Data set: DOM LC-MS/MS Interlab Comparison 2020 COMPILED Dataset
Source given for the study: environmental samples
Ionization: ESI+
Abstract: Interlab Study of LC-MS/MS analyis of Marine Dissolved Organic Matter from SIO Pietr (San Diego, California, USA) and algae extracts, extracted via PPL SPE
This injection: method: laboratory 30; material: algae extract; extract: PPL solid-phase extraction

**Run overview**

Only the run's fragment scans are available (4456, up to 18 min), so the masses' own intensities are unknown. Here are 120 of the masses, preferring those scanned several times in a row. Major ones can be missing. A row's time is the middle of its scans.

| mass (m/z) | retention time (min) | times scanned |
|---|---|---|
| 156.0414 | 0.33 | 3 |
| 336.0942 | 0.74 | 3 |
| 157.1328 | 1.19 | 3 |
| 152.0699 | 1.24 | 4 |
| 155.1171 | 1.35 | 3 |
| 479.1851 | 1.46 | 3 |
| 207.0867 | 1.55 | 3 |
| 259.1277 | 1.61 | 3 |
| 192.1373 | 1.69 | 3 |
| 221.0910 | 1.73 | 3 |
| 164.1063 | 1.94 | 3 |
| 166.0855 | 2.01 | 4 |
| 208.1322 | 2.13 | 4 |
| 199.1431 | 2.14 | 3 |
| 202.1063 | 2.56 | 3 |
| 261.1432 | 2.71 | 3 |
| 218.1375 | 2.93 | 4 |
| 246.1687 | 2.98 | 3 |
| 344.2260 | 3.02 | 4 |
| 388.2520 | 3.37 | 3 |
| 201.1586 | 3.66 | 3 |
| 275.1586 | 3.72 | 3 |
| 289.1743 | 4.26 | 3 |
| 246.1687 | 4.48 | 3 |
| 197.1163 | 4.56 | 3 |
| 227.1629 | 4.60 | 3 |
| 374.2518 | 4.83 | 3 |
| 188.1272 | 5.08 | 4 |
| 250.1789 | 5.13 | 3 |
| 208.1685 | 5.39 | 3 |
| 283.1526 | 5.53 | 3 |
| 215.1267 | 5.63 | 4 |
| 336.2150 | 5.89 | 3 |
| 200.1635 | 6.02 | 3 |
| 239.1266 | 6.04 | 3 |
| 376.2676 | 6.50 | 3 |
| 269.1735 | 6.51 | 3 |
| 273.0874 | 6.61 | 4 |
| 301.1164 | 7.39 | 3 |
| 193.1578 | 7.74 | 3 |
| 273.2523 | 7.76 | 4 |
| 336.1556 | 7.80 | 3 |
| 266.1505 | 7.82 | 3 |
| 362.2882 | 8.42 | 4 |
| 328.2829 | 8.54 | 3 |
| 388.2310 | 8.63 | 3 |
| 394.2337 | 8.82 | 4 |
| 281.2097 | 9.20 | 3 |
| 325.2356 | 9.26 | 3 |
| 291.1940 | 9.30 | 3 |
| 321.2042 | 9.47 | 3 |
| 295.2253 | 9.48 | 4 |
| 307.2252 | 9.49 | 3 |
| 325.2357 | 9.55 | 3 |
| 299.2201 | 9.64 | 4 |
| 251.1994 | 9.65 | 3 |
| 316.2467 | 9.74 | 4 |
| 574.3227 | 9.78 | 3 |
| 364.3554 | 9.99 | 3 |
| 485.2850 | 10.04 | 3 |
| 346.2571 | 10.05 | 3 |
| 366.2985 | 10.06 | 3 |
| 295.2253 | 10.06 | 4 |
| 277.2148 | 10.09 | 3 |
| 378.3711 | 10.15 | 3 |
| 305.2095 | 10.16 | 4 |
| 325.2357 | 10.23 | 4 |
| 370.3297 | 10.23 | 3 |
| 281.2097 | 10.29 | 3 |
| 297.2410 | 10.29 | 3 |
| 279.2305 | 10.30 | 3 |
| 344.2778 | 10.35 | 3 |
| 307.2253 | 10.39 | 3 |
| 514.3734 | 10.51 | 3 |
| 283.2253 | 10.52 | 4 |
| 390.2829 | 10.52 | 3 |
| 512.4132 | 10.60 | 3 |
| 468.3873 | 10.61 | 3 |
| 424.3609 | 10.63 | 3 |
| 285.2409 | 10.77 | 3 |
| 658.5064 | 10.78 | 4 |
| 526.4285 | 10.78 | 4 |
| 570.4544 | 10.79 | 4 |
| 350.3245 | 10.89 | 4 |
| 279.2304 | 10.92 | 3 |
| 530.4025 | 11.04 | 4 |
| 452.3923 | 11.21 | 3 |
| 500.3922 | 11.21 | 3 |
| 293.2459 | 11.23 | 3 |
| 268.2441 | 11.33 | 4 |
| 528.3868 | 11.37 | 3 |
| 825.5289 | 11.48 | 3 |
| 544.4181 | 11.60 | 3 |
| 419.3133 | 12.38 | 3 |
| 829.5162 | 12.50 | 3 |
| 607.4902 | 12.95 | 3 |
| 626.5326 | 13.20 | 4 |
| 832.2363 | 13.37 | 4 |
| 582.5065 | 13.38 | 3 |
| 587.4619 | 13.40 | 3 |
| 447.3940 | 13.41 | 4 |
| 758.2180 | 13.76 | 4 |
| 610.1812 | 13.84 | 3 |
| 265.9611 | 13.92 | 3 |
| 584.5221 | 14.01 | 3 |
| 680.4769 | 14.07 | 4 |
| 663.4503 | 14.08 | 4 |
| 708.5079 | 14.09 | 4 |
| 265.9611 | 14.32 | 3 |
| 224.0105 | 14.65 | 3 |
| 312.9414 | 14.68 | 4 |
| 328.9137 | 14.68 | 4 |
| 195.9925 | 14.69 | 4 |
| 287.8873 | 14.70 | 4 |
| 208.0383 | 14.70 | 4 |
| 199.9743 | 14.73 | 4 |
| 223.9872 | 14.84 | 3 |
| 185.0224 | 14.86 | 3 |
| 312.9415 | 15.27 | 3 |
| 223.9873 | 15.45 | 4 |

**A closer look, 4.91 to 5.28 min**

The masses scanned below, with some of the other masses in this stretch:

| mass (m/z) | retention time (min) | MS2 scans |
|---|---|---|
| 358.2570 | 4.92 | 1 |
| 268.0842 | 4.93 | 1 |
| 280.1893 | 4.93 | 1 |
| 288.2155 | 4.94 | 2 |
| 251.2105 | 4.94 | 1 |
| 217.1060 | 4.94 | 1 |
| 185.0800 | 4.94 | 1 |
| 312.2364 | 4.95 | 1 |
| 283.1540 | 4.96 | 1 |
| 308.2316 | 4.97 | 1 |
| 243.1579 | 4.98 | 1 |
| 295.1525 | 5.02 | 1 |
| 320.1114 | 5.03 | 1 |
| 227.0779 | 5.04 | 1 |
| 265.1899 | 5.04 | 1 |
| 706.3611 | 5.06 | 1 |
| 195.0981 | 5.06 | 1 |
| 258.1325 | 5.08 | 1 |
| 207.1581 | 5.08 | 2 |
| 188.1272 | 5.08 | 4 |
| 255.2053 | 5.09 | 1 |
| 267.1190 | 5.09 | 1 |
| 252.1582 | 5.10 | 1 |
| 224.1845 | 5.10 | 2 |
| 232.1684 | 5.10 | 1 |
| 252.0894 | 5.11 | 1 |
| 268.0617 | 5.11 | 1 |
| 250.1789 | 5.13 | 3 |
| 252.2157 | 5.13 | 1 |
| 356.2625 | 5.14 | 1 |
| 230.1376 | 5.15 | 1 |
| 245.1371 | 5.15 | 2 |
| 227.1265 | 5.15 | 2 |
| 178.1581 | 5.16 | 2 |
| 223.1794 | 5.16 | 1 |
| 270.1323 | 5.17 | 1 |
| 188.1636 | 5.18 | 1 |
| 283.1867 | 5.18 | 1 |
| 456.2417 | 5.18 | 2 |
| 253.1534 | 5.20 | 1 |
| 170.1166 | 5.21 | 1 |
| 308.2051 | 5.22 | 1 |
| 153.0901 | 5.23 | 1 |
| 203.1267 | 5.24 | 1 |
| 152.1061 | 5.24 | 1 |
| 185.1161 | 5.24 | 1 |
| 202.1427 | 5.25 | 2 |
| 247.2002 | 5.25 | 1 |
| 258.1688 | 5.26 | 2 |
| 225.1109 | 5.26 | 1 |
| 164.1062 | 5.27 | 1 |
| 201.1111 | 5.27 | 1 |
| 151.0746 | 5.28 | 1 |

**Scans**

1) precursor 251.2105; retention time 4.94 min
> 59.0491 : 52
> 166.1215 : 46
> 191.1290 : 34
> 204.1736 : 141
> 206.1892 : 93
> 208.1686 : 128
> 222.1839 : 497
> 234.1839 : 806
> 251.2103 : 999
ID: The ion is C15H27N2O+. (p = 0.95).
Peaks: 59.0491: C3H7O+; 166.1215: C10H16NO+; 204.1736: C14H22N+; 206.1892: C14H24N+; 208.1686: C13H22NO+; 222.1839: C14H24NO+; 234.1839: C15H24NO+; 251.2103: C15H27N2O+ (precursor)

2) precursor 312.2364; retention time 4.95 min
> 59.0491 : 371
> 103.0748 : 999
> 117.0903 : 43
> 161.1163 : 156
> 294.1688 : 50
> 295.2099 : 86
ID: C14H34NO6+; most likely C14H30O6 as [M+NH4]+. No structure assigned. (p = 0.99). Likely class: Organooxygen compounds.
Peaks: 59.0491: C3H7O+; 103.0748: C5H11O2+; 117.0903: C6H13O2+; 161.1163: C8H17O3+; 295.2099: C14H31O6+

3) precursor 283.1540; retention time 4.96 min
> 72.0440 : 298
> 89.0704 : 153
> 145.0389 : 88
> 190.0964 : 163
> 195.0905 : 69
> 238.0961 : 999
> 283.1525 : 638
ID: C16H19N4O+; most likely C16H18N4O as [M+H]+. No structure assigned. (p = 0.89). Likely class: Benzene and substituted derivatives.
Candidates for C16H18N4O [M+H]+, with the chance of each: CN(C)C(=O)NC(=Nc1ccccc1)Nc1ccccc1 (in silico): 0.19; something else: 0.81
Peaks: 72.0440: C3H6NO+; 89.0704: C3H9N2O+; 145.0389: C8H5N2O+; 190.0964: C10H12N3O+; 195.0905: C13H11N2+; 238.0961: C14H12N3O+; 283.1525: C16H19N4O+ (precursor)

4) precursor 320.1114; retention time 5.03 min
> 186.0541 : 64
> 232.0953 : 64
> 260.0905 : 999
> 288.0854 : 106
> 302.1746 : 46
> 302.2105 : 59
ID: C16H18NO6+; most likely C16H17NO6 as [M+H]+. No structure assigned. (p = 0.90).
Peaks: 186.0541: C11H8NO2+; 232.0953: C13H14NO3+; 260.0905: C14H14NO4+; 288.0854: C15H14NO5+

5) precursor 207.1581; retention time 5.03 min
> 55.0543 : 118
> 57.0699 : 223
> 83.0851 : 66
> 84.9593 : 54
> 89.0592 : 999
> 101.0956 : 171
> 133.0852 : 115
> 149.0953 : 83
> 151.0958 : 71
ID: The ion is C10H23O4+. (p = 1.00). Likely class: Organooxygen compounds.
Peaks: 55.0543: C4H7+; 57.0699: C4H9+; 83.0851: C6H11+; 89.0592: C4H9O2+; 101.0956: C6H13O+; 133.0852: C6H13O3+; 151.0958: C6H15O4+

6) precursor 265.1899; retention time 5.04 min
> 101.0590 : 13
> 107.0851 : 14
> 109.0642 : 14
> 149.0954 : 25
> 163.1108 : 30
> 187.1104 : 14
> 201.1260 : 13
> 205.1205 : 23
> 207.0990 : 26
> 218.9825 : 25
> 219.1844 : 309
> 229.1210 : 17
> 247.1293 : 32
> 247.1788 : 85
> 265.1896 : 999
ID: The ion is C15H25N2O2+. (p = 0.99).
Peaks: 101.0590: C5H9O2+; 107.0851: C8H11+; 109.0642: C7H9O+; 149.0954: C10H13O+; 163.1108: C11H15O+; 187.1104: C13H15O+; 201.1260: C14H17O+; 205.1205: C13H17O2+; 219.1844: C14H23N2+; 247.1788: C15H23N2O+; 265.1896: C15H25N2O2+ (precursor)

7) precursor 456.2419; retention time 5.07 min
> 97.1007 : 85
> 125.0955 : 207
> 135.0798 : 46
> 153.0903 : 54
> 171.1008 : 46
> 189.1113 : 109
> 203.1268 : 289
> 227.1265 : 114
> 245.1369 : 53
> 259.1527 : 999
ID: C19H38NO11+; most likely C19H34O11 as [M+NH4]+. No structure assigned. (p = 1.00). Likely class: Glycerolipids.
Peaks: 97.1007: C7H13+; 125.0955: C8H13O+; 135.0798: C9H11O+; 153.0903: C9H13O2+; 171.1008: C9H15O3+; 189.1113: C9H17O4+; 203.1268: C10H19O4+; 227.1265: C12H19O4+; 245.1369: C12H21O5+; 259.1527: C13H23O5+

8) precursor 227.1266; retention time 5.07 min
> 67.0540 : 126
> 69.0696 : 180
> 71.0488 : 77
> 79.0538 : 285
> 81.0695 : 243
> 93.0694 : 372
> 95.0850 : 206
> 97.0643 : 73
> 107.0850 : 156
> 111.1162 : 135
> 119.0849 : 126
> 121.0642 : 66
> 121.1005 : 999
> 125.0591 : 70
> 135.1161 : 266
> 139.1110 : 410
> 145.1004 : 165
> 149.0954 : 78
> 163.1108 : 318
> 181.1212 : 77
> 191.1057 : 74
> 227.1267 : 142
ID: The ion is C12H19O4+. (p = 1.00).
Peaks: 67.0540: C5H7+; 69.0696: C5H9+; 71.0488: C4H7O+; 79.0538: C6H7+; 81.0695: C6H9+; 93.0694: C7H9+; 95.0850: C7H11+; 97.0643: C6H9O+; 107.0850: C8H11+; 111.1162: C8H15+; 119.0849: C9H11+; 121.0642: C8H9O+; 121.1005: C9H13+; 125.0591: C7H9O2+; 135.1161: C10H15+; 139.1110: C9H15O+; 145.1004: C11H13+; 149.0954: C10H13O+; 163.1108: C11H15O+; 181.1212: C11H17O2+; 191.1057: C12H15O2+; 227.1267: C12H19O4+ (precursor)

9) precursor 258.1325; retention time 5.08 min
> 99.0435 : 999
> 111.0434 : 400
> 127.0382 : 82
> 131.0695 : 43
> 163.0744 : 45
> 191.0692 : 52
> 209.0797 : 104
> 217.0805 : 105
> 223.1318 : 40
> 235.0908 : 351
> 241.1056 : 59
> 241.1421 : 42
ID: C12H20NO5+; most likely C12H16O5 as [M+NH4]+. No structure assigned. (p = 0.99).
Peaks: 99.0435: C5H7O2+; 111.0434: C6H7O2+; 127.0382: C6H7O3+; 131.0695: C6H11O3+; 163.0744: C10H11O2+; 191.0692: C11H11O3+; 209.0797: C11H13O4+; 241.1056: C12H17O5+

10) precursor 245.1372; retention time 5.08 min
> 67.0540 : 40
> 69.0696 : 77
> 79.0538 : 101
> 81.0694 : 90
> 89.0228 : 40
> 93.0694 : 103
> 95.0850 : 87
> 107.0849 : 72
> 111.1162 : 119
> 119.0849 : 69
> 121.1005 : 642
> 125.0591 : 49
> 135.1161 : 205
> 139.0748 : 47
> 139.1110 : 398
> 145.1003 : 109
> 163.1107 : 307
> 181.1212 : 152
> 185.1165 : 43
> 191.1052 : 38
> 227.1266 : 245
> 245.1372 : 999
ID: C12H21O5+; most likely C12H20O5 as [M+H]+. No structure assigned. (p = 0.94).
Candidates for C12H20O5 [M+H]+, with the chance of each: Pandangolide 1a, CC1CCCCCC(O)C(=O)C(O)CC(=O)O1: 0.08; 6-[5-(carboxymethyl)oxolan-2-yl]hexanoic acid, O=C(O)CCCCCC1CCC(CC(=O)O)O1: 0.05; O=C(O)CCCCCCCC1OC(=O)CC1O: 0.03; something else: 0.84
Peaks: 67.0540: C5H7+; 69.0696: C5H9+; 79.0538: C6H7+; 81.0694: C6H9+; 89.0228: C3H5O3+; 93.0694: C7H9+; 95.0850: C7H11+; 107.0849: C8H11+; 111.1162: C8H15+; 119.0849: C9H11+; 121.1005: C9H13+; 125.0591: C7H9O2+; 135.1161: C10H15+; 139.0748: C8H11O2+; 139.1110: C9H15O+; 145.1003: C11H13+; 163.1107: C11H15O+; 181.1212: C11H17O2+; 185.1165: C10H17O3+; 191.1052: C12H15O2+; 227.1266: C12H19O4+; 245.1372: C12H21O5+ (precursor)

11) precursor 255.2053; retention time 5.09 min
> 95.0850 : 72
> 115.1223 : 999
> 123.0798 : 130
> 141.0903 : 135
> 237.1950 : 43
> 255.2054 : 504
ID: The ion is C14H27N2O2+. (p = 0.99).
Peaks: 95.0850: C7H11+; 115.1223: C6H15N2+; 123.0798: C8H11O+; 141.0903: C8H13O2+; 237.1950: C14H25N2O+; 255.2054: C14H27N2O2+ (precursor)

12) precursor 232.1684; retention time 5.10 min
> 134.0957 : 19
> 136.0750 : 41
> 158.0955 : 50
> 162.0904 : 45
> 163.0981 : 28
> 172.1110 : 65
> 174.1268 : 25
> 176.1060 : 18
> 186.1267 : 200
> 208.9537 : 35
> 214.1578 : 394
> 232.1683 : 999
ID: The ion is C15H22NO+. (p = 1.00).
Peaks: 134.0957: C9H12N+; 136.0750: C8H10NO+; 158.0955: C11H12N+; 162.0904: C10H12NO+; 172.1110: C12H14N+; 174.1268: C12H16N+; 176.1060: C11H14NO+; 186.1267: C13H16N+; 214.1578: C15H20N+; 232.1683: C15H22NO+ (precursor)

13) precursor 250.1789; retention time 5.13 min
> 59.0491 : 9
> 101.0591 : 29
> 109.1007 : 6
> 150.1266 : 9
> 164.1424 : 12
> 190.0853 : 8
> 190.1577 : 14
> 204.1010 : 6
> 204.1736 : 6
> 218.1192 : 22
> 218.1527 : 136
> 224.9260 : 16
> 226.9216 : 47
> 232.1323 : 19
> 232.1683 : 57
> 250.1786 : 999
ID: The ion is C15H24NO2+. (p = 0.99).
Peaks: 59.0491: C3H7O+; 101.0591: C5H9O2+; 109.1007: C8H13+; 150.1266: C10H16N+; 164.1424: C11H18N+; 190.1577: C13H20N+; 204.1736: C14H22N+; 218.1527: C14H20NO+; 232.1683: C15H22NO+; 250.1786: C15H24NO2+ (precursor)

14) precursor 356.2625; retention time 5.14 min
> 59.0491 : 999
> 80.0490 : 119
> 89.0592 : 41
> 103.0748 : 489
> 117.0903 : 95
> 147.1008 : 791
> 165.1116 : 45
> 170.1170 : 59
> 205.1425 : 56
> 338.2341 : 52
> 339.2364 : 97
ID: C16H38NO7+; most likely C16H34O7 as [M+NH4]+. No structure assigned. (p = 0.98). Likely class: Organooxygen compounds.
Peaks: 59.0491: C3H7O+; 89.0592: C4H9O2+; 103.0748: C5H11O2+; 117.0903: C6H13O2+; 147.1008: C7H15O3+; 165.1116: C7H17O4+; 170.1170: C9H16NO2+; 339.2364: C16H35O7+

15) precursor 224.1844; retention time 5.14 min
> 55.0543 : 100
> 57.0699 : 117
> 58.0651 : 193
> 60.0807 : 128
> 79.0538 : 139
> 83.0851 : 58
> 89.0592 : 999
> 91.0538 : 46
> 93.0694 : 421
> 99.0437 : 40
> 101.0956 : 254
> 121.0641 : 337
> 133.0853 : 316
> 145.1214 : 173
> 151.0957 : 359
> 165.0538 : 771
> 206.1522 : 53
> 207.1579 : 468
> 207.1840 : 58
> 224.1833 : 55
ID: Best structure, with high confidence: Triethylene glycol monobutyl ether, CCCCOCCOCCOCCO (C10H22O4, [M+NH4]+). (p = 0.95). Likely class: Organooxygen compounds.
Candidates for C10H22O4 [M+NH4]+, with the chance of each: Triethylene glycol monobutyl ether, CCCCOCCOCCOCCO: 0.95; something else: 0.05
Peaks: 55.0543: C4H7+; 57.0699: C4H9+; 79.0538: C6H7+; 83.0851: C6H11+; 89.0592: C4H9O2+; 91.0538: C7H7+; 93.0694: C7H9+; 99.0437: C5H7O2+; 101.0956: C6H13O+; 145.1214: C8H17O2+; 151.0957: C6H15O4+; 207.1579: C10H23O4+; 224.1833: C10H26NO4+ (precursor)

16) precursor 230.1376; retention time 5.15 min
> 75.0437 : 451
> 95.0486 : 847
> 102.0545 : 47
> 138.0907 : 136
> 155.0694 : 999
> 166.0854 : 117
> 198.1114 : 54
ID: C11H20NO4+; most likely C11H16O4 as [M+NH4]+. No structure assigned. (p = 0.83).
Peaks: 75.0437: C3H7O2+; 95.0486: C6H7O+; 155.0694: C8H11O3+; 166.0854: C9H12NO2+; 198.1114: C10H16NO3+

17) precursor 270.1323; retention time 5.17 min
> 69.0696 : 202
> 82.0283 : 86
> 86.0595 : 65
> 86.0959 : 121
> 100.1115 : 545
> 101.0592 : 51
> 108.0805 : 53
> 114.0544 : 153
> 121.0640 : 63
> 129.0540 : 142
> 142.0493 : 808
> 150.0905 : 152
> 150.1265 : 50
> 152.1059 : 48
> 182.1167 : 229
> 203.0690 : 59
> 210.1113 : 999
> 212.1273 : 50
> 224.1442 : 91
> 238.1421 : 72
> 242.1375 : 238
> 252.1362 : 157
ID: The ion is C13H20NO5+. (p = 0.92).
Peaks: 69.0696: C5H9+; 82.0283: C4H4NO+; 86.0595: C4H8NO+; 86.0959: C5H12N+; 100.1115: C6H14N+; 101.0592: C5H9O2+; 108.0805: C7H10N+; 114.0544: C5H8NO2+; 121.0640: C8H9O+; 129.0540: C6H9O3+; 142.0493: C6H8NO3+; 150.0905: C9H12NO+; 150.1265: C10H16N+; 152.1059: C9H14NO+; 182.1167: C10H16NO2+; 203.0690: C12H11O3+; 210.1113: C11H16NO3+; 212.1273: C11H18NO3+; 242.1375: C12H20NO4+

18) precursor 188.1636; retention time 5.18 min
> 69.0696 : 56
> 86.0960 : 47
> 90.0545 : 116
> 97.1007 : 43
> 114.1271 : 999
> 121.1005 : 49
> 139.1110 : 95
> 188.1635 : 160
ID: The ion is C10H22NO2+. (p = 1.00). Likely class: Carboxylic acids and derivatives.
Peaks: 69.0696: C5H9+; 86.0960: C5H12N+; 90.0545: C3H8NO2+; 97.1007: C7H13+; 114.1271: C7H16N+; 121.1005: C9H13+; 139.1110: C9H15O+; 188.1635: C10H22NO2+ (precursor)

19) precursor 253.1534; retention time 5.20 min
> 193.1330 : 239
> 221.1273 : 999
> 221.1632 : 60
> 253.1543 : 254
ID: C13H21N2O3+; most likely C13H20N2O3 as [M+H]+. No structure assigned. (p = 0.95).
Peaks: 193.1330: C11H17N2O+; 221.1273: C12H17N2O2+; 253.1543: C13H21N2O3+ (precursor)

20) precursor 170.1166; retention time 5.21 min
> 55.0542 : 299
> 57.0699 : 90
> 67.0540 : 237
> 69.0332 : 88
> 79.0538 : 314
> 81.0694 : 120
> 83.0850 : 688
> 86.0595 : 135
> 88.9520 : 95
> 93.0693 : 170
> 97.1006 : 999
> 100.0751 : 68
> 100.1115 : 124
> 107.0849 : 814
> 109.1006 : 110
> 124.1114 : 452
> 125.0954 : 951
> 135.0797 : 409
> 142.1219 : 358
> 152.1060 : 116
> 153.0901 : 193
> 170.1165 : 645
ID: Level 3: related to the [M+H-H2O]+ ion of Azelaic acid, O=C(O)CCCCCCCC(=O)O, with +HN -O (-0.9840 Da). That gives C9H16NO2+. The formula is firmer than the structure.
Peaks: 55.0542: C4H7+; 67.0540: C5H7+; 69.0332: C4H5O+; 79.0538: C6H7+; 81.0694: C6H9+; 83.0850: C6H11+; 93.0693: C7H9+; 97.1006: C7H13+; 100.1115: C6H14N+; 107.0849: C8H11+; 124.1114: C8H14N+; 125.0954: C8H13O+; 135.0797: C9H11O+; 152.1060: C9H14NO+; 153.0901: C9H13O2+; 170.1165: C9H16NO2+ (precursor)

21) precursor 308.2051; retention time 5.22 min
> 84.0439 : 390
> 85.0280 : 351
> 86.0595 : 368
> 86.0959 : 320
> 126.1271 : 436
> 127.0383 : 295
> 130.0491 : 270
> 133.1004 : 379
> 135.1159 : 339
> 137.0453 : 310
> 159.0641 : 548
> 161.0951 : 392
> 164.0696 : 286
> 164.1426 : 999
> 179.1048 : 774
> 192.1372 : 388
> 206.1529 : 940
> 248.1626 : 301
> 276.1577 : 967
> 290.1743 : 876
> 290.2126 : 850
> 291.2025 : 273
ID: The ion is C14H30NO6+. This ion alone may not settle the call. (p = 0.90).
Peaks: 84.0439: C4H6NO+; 85.0280: C4H5O2+; 86.0595: C4H8NO+; 86.0959: C5H12N+; 126.1271: C8H16N+; 127.0383: C6H7O3+; 130.0491: C5H8NO3+; 133.1004: C10H13+; 135.1159: C10H15+; 159.0641: C7H11O4+; 161.0951: C11H13O+; 164.0696: C9H10NO2+; 164.1426: C11H18N+; 179.1048: C11H15O2+; 192.1372: C12H18NO+; 206.1529: C13H20NO+

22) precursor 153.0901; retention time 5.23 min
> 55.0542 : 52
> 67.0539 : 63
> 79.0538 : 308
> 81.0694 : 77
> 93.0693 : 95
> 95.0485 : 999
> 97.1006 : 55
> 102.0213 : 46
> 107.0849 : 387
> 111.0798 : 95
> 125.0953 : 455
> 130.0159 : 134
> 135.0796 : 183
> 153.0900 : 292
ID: The ion is C9H13O2+. May be an in-source fragment. (p = 1.00).
Peaks: 55.0542: C4H7+; 67.0539: C5H7+; 79.0538: C6H7+; 81.0694: C6H9+; 93.0693: C7H9+; 95.0485: C6H7O+; 97.1006: C7H13+; 107.0849: C8H11+; 111.0798: C7H11O+; 125.0953: C8H13O+; 135.0796: C9H11O+; 153.0900: C9H13O2+ (precursor)

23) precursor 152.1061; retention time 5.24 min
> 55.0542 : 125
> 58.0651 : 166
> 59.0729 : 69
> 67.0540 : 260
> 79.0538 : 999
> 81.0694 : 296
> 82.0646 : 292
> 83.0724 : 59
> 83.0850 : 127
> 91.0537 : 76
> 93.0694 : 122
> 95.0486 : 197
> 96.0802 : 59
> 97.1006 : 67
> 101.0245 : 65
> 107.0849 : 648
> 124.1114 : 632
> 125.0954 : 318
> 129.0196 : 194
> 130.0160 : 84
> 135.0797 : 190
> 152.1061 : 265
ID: The ion is C9H14NO+. May be an in-source fragment. (p = 0.99).
Peaks: 55.0542: C4H7+; 58.0651: C3H8N+; 67.0540: C5H7+; 79.0538: C6H7+; 81.0694: C6H9+; 82.0646: C5H8N+; 83.0850: C6H11+; 91.0537: C7H7+; 93.0694: C7H9+; 95.0486: C6H7O+; 96.0802: C6H10N+; 97.1006: C7H13+; 107.0849: C8H11+; 124.1114: C8H14N+; 125.0954: C8H13O+; 135.0797: C9H11O+; 152.1061: C9H14NO+ (precursor)

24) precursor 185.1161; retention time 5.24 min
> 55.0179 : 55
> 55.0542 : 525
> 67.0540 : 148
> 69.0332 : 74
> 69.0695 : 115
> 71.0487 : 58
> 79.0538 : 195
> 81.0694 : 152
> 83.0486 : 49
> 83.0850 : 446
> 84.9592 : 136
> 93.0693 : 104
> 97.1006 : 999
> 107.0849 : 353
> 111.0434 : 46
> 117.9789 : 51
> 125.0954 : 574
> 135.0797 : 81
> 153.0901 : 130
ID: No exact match. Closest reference: Azelaic acid, O=C(O)CCCCCCCC(=O)O ([M+H-H2O]+ 171.1016), shifted by +14.0157 (+CH2). Ion formula C10H17O3+. Reads as one more CH2 (methylated form or homolog). The formula is firmer than the structure.
Peaks: 55.0179: C3H3O+; 55.0542: C4H7+; 67.0540: C5H7+; 69.0332: C4H5O+; 69.0695: C5H9+; 71.0487: C4H7O+; 79.0538: C6H7+; 81.0694: C6H9+; 83.0486: C5H7O+; 83.0850: C6H11+; 93.0693: C7H9+; 97.1006: C7H13+; 107.0849: C8H11+; 125.0954: C8H13O+; 135.0797: C9H11O+

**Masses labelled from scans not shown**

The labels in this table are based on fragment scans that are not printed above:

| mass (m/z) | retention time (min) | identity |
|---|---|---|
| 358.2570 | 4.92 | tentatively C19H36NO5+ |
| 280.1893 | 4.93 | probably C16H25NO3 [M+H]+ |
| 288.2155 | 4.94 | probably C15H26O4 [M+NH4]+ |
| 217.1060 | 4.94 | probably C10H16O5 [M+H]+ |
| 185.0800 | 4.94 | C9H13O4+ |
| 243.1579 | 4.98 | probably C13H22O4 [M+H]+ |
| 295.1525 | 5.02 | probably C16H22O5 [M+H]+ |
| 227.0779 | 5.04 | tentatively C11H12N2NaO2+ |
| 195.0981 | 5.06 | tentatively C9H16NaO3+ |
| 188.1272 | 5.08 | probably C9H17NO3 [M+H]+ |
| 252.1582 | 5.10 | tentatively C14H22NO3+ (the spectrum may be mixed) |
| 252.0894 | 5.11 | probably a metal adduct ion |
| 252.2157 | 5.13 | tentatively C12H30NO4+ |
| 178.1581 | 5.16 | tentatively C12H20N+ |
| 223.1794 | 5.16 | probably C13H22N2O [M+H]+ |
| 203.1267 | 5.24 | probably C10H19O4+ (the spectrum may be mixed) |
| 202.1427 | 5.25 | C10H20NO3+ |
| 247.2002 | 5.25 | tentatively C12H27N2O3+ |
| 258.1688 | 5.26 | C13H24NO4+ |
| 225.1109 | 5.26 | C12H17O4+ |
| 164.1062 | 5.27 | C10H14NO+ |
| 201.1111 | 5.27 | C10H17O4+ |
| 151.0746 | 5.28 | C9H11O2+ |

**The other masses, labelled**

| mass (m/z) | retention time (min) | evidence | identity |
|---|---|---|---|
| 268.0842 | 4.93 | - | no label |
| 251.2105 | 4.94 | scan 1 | C15H27N2O+ |
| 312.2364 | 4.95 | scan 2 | probably C14H30O6 [M+NH4]+ |
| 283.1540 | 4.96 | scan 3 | probably C16H18N4O [M+H]+ |
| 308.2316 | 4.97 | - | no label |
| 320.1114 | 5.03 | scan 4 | probably C16H17NO6 [M+H]+ |
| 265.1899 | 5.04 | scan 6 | C15H25N2O2+ |
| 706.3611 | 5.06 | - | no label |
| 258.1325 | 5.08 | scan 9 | probably C12H16O5 [M+NH4]+ |
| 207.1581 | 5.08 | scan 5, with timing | probably [M+H]+ of the molecule that gives 224.1845 (Triethylene glycol monobutyl ether), usually a lab contaminant |
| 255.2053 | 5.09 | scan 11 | C14H27N2O2+ |
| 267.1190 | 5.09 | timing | probably [M+Na]+ of the molecule that gives 245.1371 (C12H20O5) |
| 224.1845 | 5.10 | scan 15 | Triethylene glycol monobutyl ether, C10H22O4 [M+NH4]+, usually a lab contaminant |
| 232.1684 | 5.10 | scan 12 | C15H22NO+ |
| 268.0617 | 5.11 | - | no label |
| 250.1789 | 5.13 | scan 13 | C15H24NO2+ |
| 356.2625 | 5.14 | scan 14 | probably C16H34O7 [M+NH4]+ |
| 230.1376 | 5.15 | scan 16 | probably C11H16O4 [M+NH4]+ |
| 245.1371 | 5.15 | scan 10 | probably C12H20O5 [M+H]+ |
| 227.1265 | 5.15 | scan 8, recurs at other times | C12H19O4+ (perhaps background, or a peak's tail) |
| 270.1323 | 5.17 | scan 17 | C13H20NO5+ |
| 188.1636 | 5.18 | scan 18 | C10H22NO2+ |
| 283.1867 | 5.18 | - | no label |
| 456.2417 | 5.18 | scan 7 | probably C19H34O11 [M+NH4]+ |
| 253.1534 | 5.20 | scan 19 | probably C13H20N2O3 [M+H]+ |
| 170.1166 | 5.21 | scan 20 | C9H16NO2+ |
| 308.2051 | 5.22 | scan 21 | probably C14H30NO6+ |
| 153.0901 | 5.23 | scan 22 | C9H13O2+ |
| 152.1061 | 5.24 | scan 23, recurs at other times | C9H14NO+ (perhaps background, or a peak's tail) |
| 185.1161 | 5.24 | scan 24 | C10H17O3+ |

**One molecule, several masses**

- At 5.10 min, 2 masses probably come from one molecule, Triethylene glycol monobutyl ether (C10H22O4), usually a lab contaminant: 224.1845 [M+NH4]+ and 207.1581 [M+H]+.
- At 5.15 min, 2 masses probably come from one molecule, C12H20O5: 245.1371 [M+H]+ and 267.1190 [M+Na]+.